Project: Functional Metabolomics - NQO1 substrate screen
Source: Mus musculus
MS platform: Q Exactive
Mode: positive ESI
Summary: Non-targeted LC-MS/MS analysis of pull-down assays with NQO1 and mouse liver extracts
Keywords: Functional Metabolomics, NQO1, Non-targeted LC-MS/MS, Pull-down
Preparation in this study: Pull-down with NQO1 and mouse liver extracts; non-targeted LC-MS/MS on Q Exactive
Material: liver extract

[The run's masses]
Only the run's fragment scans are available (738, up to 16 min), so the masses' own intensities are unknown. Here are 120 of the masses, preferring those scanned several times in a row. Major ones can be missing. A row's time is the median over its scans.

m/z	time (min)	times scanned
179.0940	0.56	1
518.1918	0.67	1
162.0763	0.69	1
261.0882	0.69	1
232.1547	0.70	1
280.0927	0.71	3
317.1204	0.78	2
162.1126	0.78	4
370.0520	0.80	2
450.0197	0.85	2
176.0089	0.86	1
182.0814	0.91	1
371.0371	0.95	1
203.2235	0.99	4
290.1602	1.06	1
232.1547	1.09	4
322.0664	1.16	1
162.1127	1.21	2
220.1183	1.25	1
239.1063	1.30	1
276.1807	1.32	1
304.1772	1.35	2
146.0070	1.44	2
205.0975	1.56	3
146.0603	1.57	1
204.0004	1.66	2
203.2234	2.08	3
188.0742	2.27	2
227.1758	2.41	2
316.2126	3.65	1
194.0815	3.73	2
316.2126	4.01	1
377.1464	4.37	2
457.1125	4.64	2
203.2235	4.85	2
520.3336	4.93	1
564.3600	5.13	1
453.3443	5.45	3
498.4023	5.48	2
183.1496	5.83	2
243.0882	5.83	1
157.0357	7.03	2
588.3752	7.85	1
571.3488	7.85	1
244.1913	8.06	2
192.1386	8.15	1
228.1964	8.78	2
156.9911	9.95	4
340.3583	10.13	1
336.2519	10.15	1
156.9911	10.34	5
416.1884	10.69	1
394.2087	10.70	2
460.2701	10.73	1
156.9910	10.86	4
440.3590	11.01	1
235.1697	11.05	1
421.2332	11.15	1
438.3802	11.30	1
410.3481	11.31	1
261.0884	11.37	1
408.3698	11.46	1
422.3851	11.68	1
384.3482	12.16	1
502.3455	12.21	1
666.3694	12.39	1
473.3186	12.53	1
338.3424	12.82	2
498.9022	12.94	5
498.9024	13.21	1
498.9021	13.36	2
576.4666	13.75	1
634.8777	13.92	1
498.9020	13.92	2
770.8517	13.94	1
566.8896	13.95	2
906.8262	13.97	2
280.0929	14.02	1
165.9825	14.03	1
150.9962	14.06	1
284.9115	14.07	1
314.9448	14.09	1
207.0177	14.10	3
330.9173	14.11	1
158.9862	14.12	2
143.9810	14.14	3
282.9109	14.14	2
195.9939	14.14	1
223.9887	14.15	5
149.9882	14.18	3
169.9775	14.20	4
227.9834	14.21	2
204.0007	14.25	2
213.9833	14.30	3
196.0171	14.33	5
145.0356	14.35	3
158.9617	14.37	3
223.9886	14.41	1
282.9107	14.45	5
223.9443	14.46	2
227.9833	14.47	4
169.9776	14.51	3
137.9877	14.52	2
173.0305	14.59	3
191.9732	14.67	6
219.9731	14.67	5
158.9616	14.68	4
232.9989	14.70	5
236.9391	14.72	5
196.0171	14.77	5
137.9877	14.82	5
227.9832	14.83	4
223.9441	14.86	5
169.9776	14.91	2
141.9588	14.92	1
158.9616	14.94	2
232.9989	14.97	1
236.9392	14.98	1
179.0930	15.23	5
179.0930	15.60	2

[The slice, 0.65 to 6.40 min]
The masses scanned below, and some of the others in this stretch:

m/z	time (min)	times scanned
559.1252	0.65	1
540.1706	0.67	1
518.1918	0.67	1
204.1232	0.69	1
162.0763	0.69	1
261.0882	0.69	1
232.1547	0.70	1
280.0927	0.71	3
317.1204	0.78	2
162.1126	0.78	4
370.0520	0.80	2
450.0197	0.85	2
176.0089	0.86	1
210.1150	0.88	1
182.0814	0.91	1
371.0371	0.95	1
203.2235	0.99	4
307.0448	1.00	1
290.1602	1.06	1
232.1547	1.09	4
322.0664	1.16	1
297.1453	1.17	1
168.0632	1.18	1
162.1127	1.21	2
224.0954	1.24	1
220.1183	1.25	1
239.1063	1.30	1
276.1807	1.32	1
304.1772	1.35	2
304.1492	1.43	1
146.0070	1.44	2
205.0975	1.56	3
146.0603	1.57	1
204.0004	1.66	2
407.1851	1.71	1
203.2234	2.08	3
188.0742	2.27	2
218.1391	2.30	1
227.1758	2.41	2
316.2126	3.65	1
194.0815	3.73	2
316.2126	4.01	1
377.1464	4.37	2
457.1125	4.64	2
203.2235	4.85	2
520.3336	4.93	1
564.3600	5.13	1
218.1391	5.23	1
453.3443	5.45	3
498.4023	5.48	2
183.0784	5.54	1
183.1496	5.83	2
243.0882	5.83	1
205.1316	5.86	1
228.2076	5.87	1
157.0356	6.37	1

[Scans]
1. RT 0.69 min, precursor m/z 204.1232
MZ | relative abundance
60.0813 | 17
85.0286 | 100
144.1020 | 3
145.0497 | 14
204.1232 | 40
The ion is C9H18NO4+. Likely class: Carboxylic acids and derivatives.
Peak formulas, by exact mass:
- 60.0813: C3H10N+
- 85.0286: C4H5O2+
- 145.0497: C6H9O4+ (C3H9N lost)
- 204.1232: precursor

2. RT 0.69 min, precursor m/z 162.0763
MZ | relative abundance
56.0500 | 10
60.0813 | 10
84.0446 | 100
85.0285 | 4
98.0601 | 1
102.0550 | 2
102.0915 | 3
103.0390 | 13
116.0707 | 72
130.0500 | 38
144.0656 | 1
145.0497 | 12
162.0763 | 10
Level 2: Glutamic acid gamma methyl ester | C6H11NO4 | [M+H]+ | COC(=O)CCC(N)C(=O)O.
Peak formulas, by exact mass:
- 56.0500: C3H6N+
- 84.0446: C4H6NO+ (C2H6O3 lost)
- 85.0285: C4H5O2+ (C2H7NO2 lost)
- 98.0601: C5H8NO+ (CH2O2 + H2O lost)
- 102.0550: C4H8NO2+ (C2H4O2 lost)
- 103.0390: C4H7O3+ (C2H5NO lost)
- 116.0707: C5H10NO2+ (CH2O2 lost)
- 130.0500: C5H8NO3+ (CH4O lost)
- 144.0656: C6H10NO3+ (H2O lost)
- 145.0497: C6H9O4+ (NH3 lost)
- 162.0763: precursor

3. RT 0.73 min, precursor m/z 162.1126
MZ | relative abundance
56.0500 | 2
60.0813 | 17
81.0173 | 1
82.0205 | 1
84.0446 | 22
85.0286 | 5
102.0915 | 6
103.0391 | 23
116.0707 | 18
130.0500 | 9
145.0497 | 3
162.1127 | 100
The ion is C7H16NO3+. Likely class: Organonitrogen compounds.
Peak formulas, by exact mass:
- 56.0500: C3H6N+
- 60.0813: C3H10N+
- 84.0446: C4H6NO+
- 85.0286: C4H5O2+
- 102.0915: C5H12NO+ (C2H4O2 lost)
- 103.0391: C4H7O3+ (C3H9N lost)
- 116.0707: C5H10NO2+ (C2H6O lost)
- 162.1127: precursor

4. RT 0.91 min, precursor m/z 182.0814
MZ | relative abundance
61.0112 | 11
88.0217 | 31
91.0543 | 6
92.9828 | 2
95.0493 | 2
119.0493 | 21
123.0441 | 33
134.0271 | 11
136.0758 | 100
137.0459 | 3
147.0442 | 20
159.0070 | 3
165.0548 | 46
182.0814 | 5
[M+H]+ of Tyrosine (C9H11NO3); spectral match. NC(Cc1ccc(O)cc1)C(=O)O. Class: Carboxylic acids and derivatives.
Peak formulas, by exact mass:
- 91.0543: C7H7+ (C2H5NO3 lost)
- 95.0493: C6H7O+ (C3H5NO2 lost)
- 119.0493: C8H7O+ (CH5NO2 lost)
- 123.0441: C7H7O2+ (C2H5NO lost)
- 136.0758: C8H10NO+ (CH2O2 lost)
- 147.0442: C9H7O2+ (H2O + NH3 lost)
- 165.0548: C9H9O3+ (NH3 lost)
- 182.0814: precursor

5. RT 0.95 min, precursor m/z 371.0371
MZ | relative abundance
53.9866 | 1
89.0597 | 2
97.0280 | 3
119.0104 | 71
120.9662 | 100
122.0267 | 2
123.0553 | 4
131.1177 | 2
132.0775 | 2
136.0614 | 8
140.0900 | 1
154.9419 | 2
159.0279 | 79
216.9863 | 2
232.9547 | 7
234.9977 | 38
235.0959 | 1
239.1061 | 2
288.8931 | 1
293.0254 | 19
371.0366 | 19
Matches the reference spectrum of Inosine-5'-monophosphate. Formula C10H13N4O8P, ion [M+Na]+, structure O=P(O)(O)OCC1OC(n2cnc3c(O)ncnc32)C(O)C1O. Regioisomers cannot be ruled out by MS2. Class: Purine nucleotides.
Peak formulas, by exact mass:
- 97.0280: C5H5O2+
- 119.0104: C5H4NaO2+
- 159.0279: C5H4N4NaO+
- 234.9977: C5H9NaO7P+
- 371.0366: precursor

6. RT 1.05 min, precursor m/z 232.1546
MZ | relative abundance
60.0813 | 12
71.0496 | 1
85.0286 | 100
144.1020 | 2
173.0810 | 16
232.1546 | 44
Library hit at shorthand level: CAR 4:0 | C11H22NO4 | [M]+. Branching and the place of the chain on the backbone are not determined. Belongs to acylcarnitine.
Peak formulas, by exact mass:
- 60.0813: C3H10N+
- 71.0496: C4H7O+
- 85.0286: C4H5O2+
- 144.1020: C7H14NO2+ (C4H8O2 lost)
- 173.0810: C8H13O4+ (C3H9N lost)
- 232.1546: precursor

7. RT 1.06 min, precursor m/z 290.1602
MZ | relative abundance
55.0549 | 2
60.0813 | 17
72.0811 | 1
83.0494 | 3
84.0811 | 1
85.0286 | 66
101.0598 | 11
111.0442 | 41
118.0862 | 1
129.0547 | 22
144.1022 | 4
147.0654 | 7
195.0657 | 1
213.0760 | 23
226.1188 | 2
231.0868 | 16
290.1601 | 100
Lipid CAR 6:1;O2 (C13H23NO6, [M+H]+), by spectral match. Class: acylcarnitine.
Peak formulas, by exact mass:
- 55.0549: C4H7+
- 60.0813: C3H10N+
- 83.0494: C5H7O+
- 85.0286: C4H5O2+
- 101.0598: C5H9O2+
- 111.0442: C6H7O2+
- 129.0547: C6H9O3+
- 144.1022: C7H14NO2+
- 195.0657: C10H11O4+
- 213.0760: C10H13O5+
- 231.0868: C10H15O6+ (C3H9N lost)
- 290.1601: precursor

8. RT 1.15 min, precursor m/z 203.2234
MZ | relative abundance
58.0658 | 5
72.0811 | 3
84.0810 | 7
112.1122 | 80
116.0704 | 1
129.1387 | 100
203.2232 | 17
[M+H]+, C10H26N4, NCCCNCCCCNCCCN, Spermine [level 2] Isomers are not excluded. Class: Organic nitrogen compounds > Organonitrogen compounds.
Peak formulas, by exact mass:
- 58.0658: C3H8N+
- 72.0811: C4H10N+
- 84.0810: C5H10N+
- 129.1387: C7H17N2+ (C3H10N2 lost)
- 203.2232: precursor

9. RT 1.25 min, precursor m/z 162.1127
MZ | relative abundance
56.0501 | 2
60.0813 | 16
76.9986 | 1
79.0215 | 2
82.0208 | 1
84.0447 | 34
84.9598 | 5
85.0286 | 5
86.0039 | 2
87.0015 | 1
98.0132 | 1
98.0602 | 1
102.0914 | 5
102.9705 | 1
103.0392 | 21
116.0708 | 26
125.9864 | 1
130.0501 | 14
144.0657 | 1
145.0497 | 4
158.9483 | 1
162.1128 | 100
The ion is C7H16NO3+. Likely class: Organonitrogen compounds.
Peak formulas, by exact mass:
- 56.0501: C3H6N+
- 60.0813: C3H10N+
- 84.0447: C4H6NO+
- 85.0286: C4H5O2+
- 102.0914: C5H12NO+ (C2H4O2 lost)
- 103.0392: C4H7O3+ (C3H9N lost)
- 116.0708: C5H10NO2+ (C2H6O lost)
- 162.1128: precursor

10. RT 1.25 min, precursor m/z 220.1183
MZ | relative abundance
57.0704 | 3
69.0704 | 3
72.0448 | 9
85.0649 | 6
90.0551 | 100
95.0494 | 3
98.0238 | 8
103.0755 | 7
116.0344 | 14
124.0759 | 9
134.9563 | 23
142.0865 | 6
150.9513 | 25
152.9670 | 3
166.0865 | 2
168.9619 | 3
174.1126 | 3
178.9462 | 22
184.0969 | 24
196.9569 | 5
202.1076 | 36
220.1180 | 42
Formula C9H17NO5, ion [M+H]+. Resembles pantothenic acid (CC(C)(CO)C(O)C(=O)NCCC(=O)O) but not peak for peak; possibly an isomer. Class: Organooxygen compounds.
Peak formulas, by exact mass:
- 57.0704: C4H9+
- 69.0704: C5H9+
- 72.0448: C3H6NO+
- 85.0649: C5H9O+
- 90.0551: C3H8NO2+
- 95.0494: C6H7O+
- 98.0238: C4H4NO2+
- 103.0755: C5H11O2+
- 116.0344: C4H6NO3+
- 124.0759: C7H10NO+
- 142.0865: C7H12NO2+ (C2H6O3 lost)
- 166.0865: C9H12NO2+ (3 H2O lost)
- 174.1126: C8H16NO3+ (CH2O2 lost)
- 184.0969: C9H14NO3+ (2 H2O lost)
- 202.1076: C9H16NO4+ (H2O lost)
- 220.1180: precursor

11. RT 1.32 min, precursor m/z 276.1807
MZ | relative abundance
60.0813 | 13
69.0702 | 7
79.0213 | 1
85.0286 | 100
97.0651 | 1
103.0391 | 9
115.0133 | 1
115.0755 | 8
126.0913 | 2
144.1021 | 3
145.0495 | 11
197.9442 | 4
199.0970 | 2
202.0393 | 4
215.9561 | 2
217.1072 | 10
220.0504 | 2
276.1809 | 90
acylcarnitine; CAR 6:0;O; C13H25NO5; [M+H]+. The places of the oxygens and of any double bond are not determined.
Peak formulas, by exact mass:
- 60.0813: C3H10N+
- 69.0702: C5H9+
- 85.0286: C4H5O2+
- 103.0391: C4H7O3+
- 115.0755: C6H11O2+
- 145.0495: C6H9O4+
- 217.1072: C10H17O5+ (C3H9N lost)
- 276.1809: precursor

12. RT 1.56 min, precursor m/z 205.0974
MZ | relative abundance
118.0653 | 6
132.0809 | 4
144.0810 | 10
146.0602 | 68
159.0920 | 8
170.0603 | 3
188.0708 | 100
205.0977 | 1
Tryptophan, C11H12N2O2, [M+H]+, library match (level 2). SMILES NC(Cc1c[nH]c2ccccc12)C(=O)O Ambiguous: O=C(O)CNCc1c[nH]c2ccccc12 fits too. Belongs to Organoheterocyclic compounds > Indoles and derivatives.
Peak formulas, by exact mass:
- 118.0653: C8H8N+ (C3H5NO2 lost)
- 132.0809: C9H10N+ (C2H3NO2 lost)
- 144.0810: C10H10N+ (CH3NO2 lost)
- 146.0602: C9H8NO+ (C2H5NO lost)
- 159.0920: C10H11N2+ (CH2O2 lost)
- 170.0603: C11H8NO+ (H2O + NH3 lost)
- 188.0708: C11H10NO2+ (NH3 lost)
- 205.0977: precursor

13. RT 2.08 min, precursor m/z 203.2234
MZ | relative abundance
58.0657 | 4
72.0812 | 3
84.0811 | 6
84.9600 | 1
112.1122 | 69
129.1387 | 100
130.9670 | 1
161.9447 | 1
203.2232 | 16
[M+H]+ of Spermine (C10H26N4); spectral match. NCCCNCCCCNCCCN Stereochemistry is not determined. Compound class: Organonitrogen compounds.
Peak formulas, by exact mass:
- 58.0657: C3H8N+
- 72.0812: C4H10N+
- 84.0811: C5H10N+
- 129.1387: C7H17N2+ (C3H10N2 lost)
- 203.2232: precursor

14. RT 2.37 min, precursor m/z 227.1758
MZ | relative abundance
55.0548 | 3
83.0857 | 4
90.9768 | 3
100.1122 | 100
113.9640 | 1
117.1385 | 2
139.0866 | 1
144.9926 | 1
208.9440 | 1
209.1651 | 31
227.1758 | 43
The ion is C12H23N2O2+.
Peak formulas, by exact mass:
- 100.1122: C6H14N+
- 209.1651: C12H21N2O+ (H2O lost)
- 227.1758: precursor

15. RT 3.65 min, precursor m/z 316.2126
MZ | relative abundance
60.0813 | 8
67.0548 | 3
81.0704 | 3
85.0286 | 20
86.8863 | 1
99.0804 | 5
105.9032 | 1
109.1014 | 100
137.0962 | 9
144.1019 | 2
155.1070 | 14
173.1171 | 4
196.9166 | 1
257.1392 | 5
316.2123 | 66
The ion is C16H30NO5+. Likely class: Fatty Acyls.
Peak formulas, by exact mass:
- 60.0813: C3H10N+
- 85.0286: C4H5O2+
- 99.0804: C6H11O+
- 109.1014: C8H13+
- 137.0962: C9H13O+
- 155.1070: C9H15O2+
- 257.1392: C13H21O5+ (C3H9N lost)
- 316.2123: precursor

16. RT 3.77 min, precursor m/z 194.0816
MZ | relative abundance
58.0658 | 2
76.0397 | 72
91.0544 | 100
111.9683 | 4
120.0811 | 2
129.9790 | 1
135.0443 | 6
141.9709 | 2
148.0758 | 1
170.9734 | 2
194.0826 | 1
Best structure, with high confidence: Phenylacetylglycine, O=C(O)CNC(=O)Cc1ccccc1 (C10H11NO3, [M+H]+). Likely class: Carboxylic acids and derivatives.
Possible structures for C10H11NO3 [M+H]+ (probability):
- Phenylacetylglycine, O=C(O)CNC(=O)Cc1ccccc1, p=0.93
- something else, p=0.07
Peak formulas, by exact mass:
- 76.0397: C2H6NO2+
- 91.0544: C7H7+ benzyl/tropylium
- 135.0443: C8H7O2+ (C2H5NO lost)
- 194.0826: precursor

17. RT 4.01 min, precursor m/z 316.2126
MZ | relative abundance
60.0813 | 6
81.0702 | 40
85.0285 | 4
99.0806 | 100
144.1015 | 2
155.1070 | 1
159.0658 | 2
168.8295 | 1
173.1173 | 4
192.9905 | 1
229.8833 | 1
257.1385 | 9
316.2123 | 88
The ion is C16H30NO5+.
Peak formulas, by exact mass:
- 60.0813: C3H10N+
- 81.0702: C6H9+
- 99.0806: C6H11O+
- 173.1173: C9H17O3+
- 257.1385: C13H21O5+ (C3H9N lost)
- 316.2123: precursor

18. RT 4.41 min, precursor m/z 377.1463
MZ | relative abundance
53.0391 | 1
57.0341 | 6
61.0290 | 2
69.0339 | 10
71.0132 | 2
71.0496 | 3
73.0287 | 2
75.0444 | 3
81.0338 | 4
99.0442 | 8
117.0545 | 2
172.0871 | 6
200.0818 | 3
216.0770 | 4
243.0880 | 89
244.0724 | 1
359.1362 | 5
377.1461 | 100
Riboflavin, C17H20N4O6, [M+H]+, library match (level 2). SMILES OC(Cn1c2nc(=O)[nH]c(=O)c-2nc2cc(C)c(C)cc21)C(O)C(O)CO. (Organoheterocyclic compounds / Pteridines and derivatives).
Peak formulas, by exact mass:
- 53.0391: C4H5+
- 57.0341: C3H5O+
- 61.0290: C2H5O2+
- 69.0339: C4H5O+
- 71.0132: C3H3O2+
- 71.0496: C4H7O+
- 73.0287: C3H5O2+
- 75.0444: C3H7O2+
- 81.0338: C5H5O+
- 99.0442: C5H7O2+
- 117.0545: C5H9O3+
- 172.0871: C10H10N3+
- 200.0818: C11H10N3O+
- 216.0770: C11H10N3O2+
- 243.0880: C12H11N4O2+
- 244.0724: C12H10N3O3+
- 359.1362: C17H19N4O5+ (H2O lost)
- 377.1461: precursor

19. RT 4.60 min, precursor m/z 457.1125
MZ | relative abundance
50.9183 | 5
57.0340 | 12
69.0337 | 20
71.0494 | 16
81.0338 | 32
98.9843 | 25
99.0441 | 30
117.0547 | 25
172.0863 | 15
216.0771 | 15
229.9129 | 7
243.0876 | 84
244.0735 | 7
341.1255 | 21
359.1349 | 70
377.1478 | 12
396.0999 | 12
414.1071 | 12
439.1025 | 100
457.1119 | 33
Neutral formula C17H21N4O9P ([M+H]+); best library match flavin mononucleotide, SMILES Cc1cc2nc3c(=O)[nH]c(=O)nc-3n(CC(O)C(O)C(O)COP(=O)(O)O)c2cc1C. (Nucleosides, nucleotides, and analogues > Flavin nucleotides).
Peak formulas, by exact mass:
- 57.0340: C3H5O+
- 69.0337: C4H5O+
- 71.0494: C4H7O+
- 81.0338: C5H5O+
- 98.9843: H4O4P+
- 99.0441: C5H7O2+
- 117.0547: C5H9O3+
- 172.0863: C10H10N3+
- 216.0771: C11H10N3O2+
- 359.1349: C17H19N4O5+ (H3PO4 lost)
- 414.1071: C16H21N3O8P+ (HNCO lost)
- 439.1025: C17H20N4O8P+ (H2O lost)
- 457.1119: precursor

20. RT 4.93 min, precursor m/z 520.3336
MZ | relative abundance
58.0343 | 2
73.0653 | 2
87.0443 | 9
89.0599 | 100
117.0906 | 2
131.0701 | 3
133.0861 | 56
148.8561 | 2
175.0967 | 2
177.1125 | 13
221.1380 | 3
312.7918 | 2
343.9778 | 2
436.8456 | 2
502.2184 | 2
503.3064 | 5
[M+NH4]+ of undecaethylene glycol (C22H46O12); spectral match. OCCOCCOCCOCCOCCOCCOCCOCCOCCOCCOCCO A positional isomer or stereoisomer could give the same spectrum. (Organooxygen compounds).
Peak formulas, by exact mass:
- 73.0653: C4H9O+
- 87.0443: C4H7O2+
- 89.0599: C4H9O2+
- 131.0701: C6H11O3+
- 133.0861: C6H13O3+
- 175.0967: C8H15O4+
- 177.1125: C8H17O4+
- 221.1380: C10H21O5+
- 503.3064: C22H47O12+ (NH3 lost)

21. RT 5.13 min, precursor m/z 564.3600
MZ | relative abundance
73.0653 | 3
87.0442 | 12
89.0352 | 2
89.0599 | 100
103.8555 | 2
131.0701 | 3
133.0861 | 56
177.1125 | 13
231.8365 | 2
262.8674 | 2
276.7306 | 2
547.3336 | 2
C24H50O13, [M+NH4]+: dodecaethylene glycol or an isomer (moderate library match). OCCOCCOCCOCCOCCOCCOCCOCCOCCOCCOCCOCCO. Belongs to Organic oxygen compounds > Organooxygen compounds.
Peak formulas, by exact mass:
- 73.0653: C4H9O+
- 87.0442: C4H7O2+
- 89.0599: C4H9O2+
- 131.0701: C6H11O3+
- 133.0861: C6H13O3+
- 177.1125: C8H17O4+
- 547.3336: C24H51O13+ (NH3 lost)

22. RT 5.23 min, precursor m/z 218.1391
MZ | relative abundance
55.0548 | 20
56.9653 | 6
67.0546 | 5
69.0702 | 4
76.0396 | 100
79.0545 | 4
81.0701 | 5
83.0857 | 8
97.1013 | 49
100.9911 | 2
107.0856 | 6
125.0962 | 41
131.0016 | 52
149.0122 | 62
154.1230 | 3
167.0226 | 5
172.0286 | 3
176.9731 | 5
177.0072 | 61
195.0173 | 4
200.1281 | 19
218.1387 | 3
The ion is C10H20NO4+. Likely class: Carboxylic acids and derivatives.
Peak formulas, by exact mass:
- 55.0548: C4H7+
- 67.0546: C5H7+
- 76.0396: C2H6NO2+
- 81.0701: C6H9+
- 83.0857: C6H11+
- 97.1013: C7H13+
- 107.0856: C8H11+
- 125.0962: C8H13O+ (C2H7NO3 lost)
- 200.1281: C10H18NO3+ (H2O lost)
- 218.1387: precursor

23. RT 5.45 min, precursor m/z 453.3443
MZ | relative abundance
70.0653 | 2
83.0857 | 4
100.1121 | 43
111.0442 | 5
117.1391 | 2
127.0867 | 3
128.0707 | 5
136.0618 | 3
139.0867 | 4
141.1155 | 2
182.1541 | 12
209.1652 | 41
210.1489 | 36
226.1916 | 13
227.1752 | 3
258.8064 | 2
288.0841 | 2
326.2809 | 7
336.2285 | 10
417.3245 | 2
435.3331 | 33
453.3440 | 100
The ion is C24H45N4O4+. Likely class: Lactams.
Peak formulas, by exact mass:
- 83.0857: C6H11+
- 100.1121: C6H14N+
- 111.0442: C6H7O2+
- 117.1391: C6H17N2+
- 127.0867: C6H11N2O+
- 128.0707: C6H10NO2+
- 139.0867: C7H11N2O+
- 182.1541: C11H20NO+
- 209.1652: C12H21N2O+
- 210.1489: C12H20NO2+
- 226.1916: C12H24N3O+
- 227.1752: C12H23N2O2+
- 326.2809: C18H36N3O2+
- 336.2285: C18H30N3O3+
- 435.3331: C24H43N4O3+ (H2O lost)
- 453.3440: precursor

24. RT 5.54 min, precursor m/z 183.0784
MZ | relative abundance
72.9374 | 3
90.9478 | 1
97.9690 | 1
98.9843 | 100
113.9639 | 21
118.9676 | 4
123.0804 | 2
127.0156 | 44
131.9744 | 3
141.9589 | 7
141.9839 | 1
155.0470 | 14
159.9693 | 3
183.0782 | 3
Best structure, with high confidence: Triethyl phosphate, CCOP(=O)(OCC)OCC (C6H15O4P, [M+H]+). Likely class: Organic phosphoric acids and derivatives.
Possible structures for C6H15O4P [M+H]+ (probability):
- Triethyl phosphate, CCOP(=O)(OCC)OCC, p=0.97
- something else, p=0.03
Peak formulas, by exact mass:
- 98.9843: H4O4P+ (C6H12 lost)
- 127.0156: C2H8O4P+ (C4H8 lost)
- 155.0470: C4H12O4P+ (C2H4 lost)
- 183.0782: precursor

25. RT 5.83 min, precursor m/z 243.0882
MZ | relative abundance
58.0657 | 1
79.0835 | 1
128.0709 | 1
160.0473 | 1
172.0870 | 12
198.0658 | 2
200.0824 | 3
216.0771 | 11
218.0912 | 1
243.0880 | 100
Best structure, with high confidence: lumichrome, Cc1cc2nc3[nH]c(=O)[nH]c(=O)c3nc2cc1C (C12H10N4O2, [M+H]+). Likely class: Pteridines and derivatives.
Possible structures for C12H10N4O2 [M+H]+ (probability):
- lumichrome, Cc1cc2nc3[nH]c(=O)[nH]c(=O)c3nc2cc1C, p=0.94
- something else, p=0.06
Peak formulas, by exact mass:
- 172.0870: C10H10N3+ (C2HNO2 lost)
- 198.0658: C11H8N3O+ (CH3NO lost)
- 200.0824: C11H10N3O+ (HNCO lost)
- 216.0771: C11H10N3O2+ (HCN lost)
- 243.0880: precursor

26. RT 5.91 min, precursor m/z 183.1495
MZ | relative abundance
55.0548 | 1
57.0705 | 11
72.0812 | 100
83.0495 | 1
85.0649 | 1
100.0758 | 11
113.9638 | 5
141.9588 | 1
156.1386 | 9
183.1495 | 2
The ion is C10H19N2O+.
Peak formulas, by exact mass:
- 57.0705: C4H9+
- 72.0812: C4H10N+
- 100.0758: C5H10NO+ (C5H9N lost)
- 156.1386: C9H18NO+ (HCN lost)
- 183.1495: precursor

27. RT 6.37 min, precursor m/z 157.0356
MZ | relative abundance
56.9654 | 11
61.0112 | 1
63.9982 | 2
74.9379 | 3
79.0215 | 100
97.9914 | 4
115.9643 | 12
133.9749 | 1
The ion is C4H13O2S2+.
Peak formulas, by exact mass:
- 79.0215: C2H7OS+ (C2H6OS lost)

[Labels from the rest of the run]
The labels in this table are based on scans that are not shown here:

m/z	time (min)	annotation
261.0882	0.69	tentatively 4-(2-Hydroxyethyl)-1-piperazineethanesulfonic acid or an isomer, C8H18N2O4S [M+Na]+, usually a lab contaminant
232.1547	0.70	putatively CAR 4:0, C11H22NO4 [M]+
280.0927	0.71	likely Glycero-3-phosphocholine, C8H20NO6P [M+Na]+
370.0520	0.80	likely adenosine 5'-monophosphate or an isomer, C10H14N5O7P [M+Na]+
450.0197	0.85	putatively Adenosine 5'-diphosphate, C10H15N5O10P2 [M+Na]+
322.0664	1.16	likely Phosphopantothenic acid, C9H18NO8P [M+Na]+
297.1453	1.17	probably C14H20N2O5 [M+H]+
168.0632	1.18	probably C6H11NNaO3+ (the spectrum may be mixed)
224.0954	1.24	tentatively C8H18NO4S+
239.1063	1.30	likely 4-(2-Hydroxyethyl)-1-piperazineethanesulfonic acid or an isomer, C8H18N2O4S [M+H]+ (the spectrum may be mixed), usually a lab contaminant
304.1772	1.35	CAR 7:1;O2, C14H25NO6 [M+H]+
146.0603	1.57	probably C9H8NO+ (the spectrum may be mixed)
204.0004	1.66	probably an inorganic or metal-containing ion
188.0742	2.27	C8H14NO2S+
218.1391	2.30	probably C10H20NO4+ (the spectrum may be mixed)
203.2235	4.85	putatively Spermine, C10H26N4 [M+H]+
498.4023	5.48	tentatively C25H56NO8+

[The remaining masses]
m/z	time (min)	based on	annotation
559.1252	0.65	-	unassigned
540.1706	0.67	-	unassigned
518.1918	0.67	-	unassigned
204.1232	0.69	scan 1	C9H18NO4+
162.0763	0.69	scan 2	putatively Glutamic acid gamma methyl ester, C6H11NO4 [M+H]+
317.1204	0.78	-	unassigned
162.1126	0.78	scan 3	C7H16NO3+
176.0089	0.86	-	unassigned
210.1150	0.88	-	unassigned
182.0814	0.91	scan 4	putatively Tyrosine, C9H11NO3 [M+H]+
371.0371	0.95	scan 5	putatively Inosine-5'-monophosphate, C10H13N4O8P [M+Na]+
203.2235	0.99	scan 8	putatively Spermine, C10H26N4 [M+H]+
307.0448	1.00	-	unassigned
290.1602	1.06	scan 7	putatively CAR 6:1;O2, C13H23NO6 [M+H]+
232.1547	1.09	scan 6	putatively CAR 4:0, C11H22NO4 [M]+
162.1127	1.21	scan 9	C7H16NO3+
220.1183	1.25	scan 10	tentatively pantothenic acid or an isomer, C9H17NO5 [M+H]+
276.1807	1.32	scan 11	CAR 6:0;O, C13H25NO5 [M+H]+
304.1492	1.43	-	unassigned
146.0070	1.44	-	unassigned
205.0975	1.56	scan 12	putatively Tryptophan or an isomer, C11H12N2O2 [M+H]+
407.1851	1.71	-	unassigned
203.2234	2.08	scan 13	putatively Spermine, C10H26N4 [M+H]+
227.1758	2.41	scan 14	C12H23N2O2+
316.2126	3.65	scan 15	C16H30NO5+
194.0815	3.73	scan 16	Phenylacetylglycine, C10H11NO3 [M+H]+
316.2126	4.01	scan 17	C16H30NO5+
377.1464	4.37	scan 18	putatively Riboflavin, C17H20N4O6 [M+H]+
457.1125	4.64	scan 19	putatively flavin mononucleotide, C17H21N4O9P [M+H]+
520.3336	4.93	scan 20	putatively undecaethylene glycol, C22H46O12 [M+NH4]+, usually a lab contaminant
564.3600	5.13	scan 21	tentatively dodecaethylene glycol or an isomer, C24H50O13 [M+NH4]+, usually a lab contaminant
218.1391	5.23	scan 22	C10H20NO4+
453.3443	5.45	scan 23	C24H45N4O4+
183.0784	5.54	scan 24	Triethyl phosphate, C6H15O4P [M+H]+, usually a lab contaminant
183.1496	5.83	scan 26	C10H19N2O+
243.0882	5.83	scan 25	lumichrome, C12H10N4O2 [M+H]+
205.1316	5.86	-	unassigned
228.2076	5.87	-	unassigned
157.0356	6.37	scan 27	C4H13O2S2+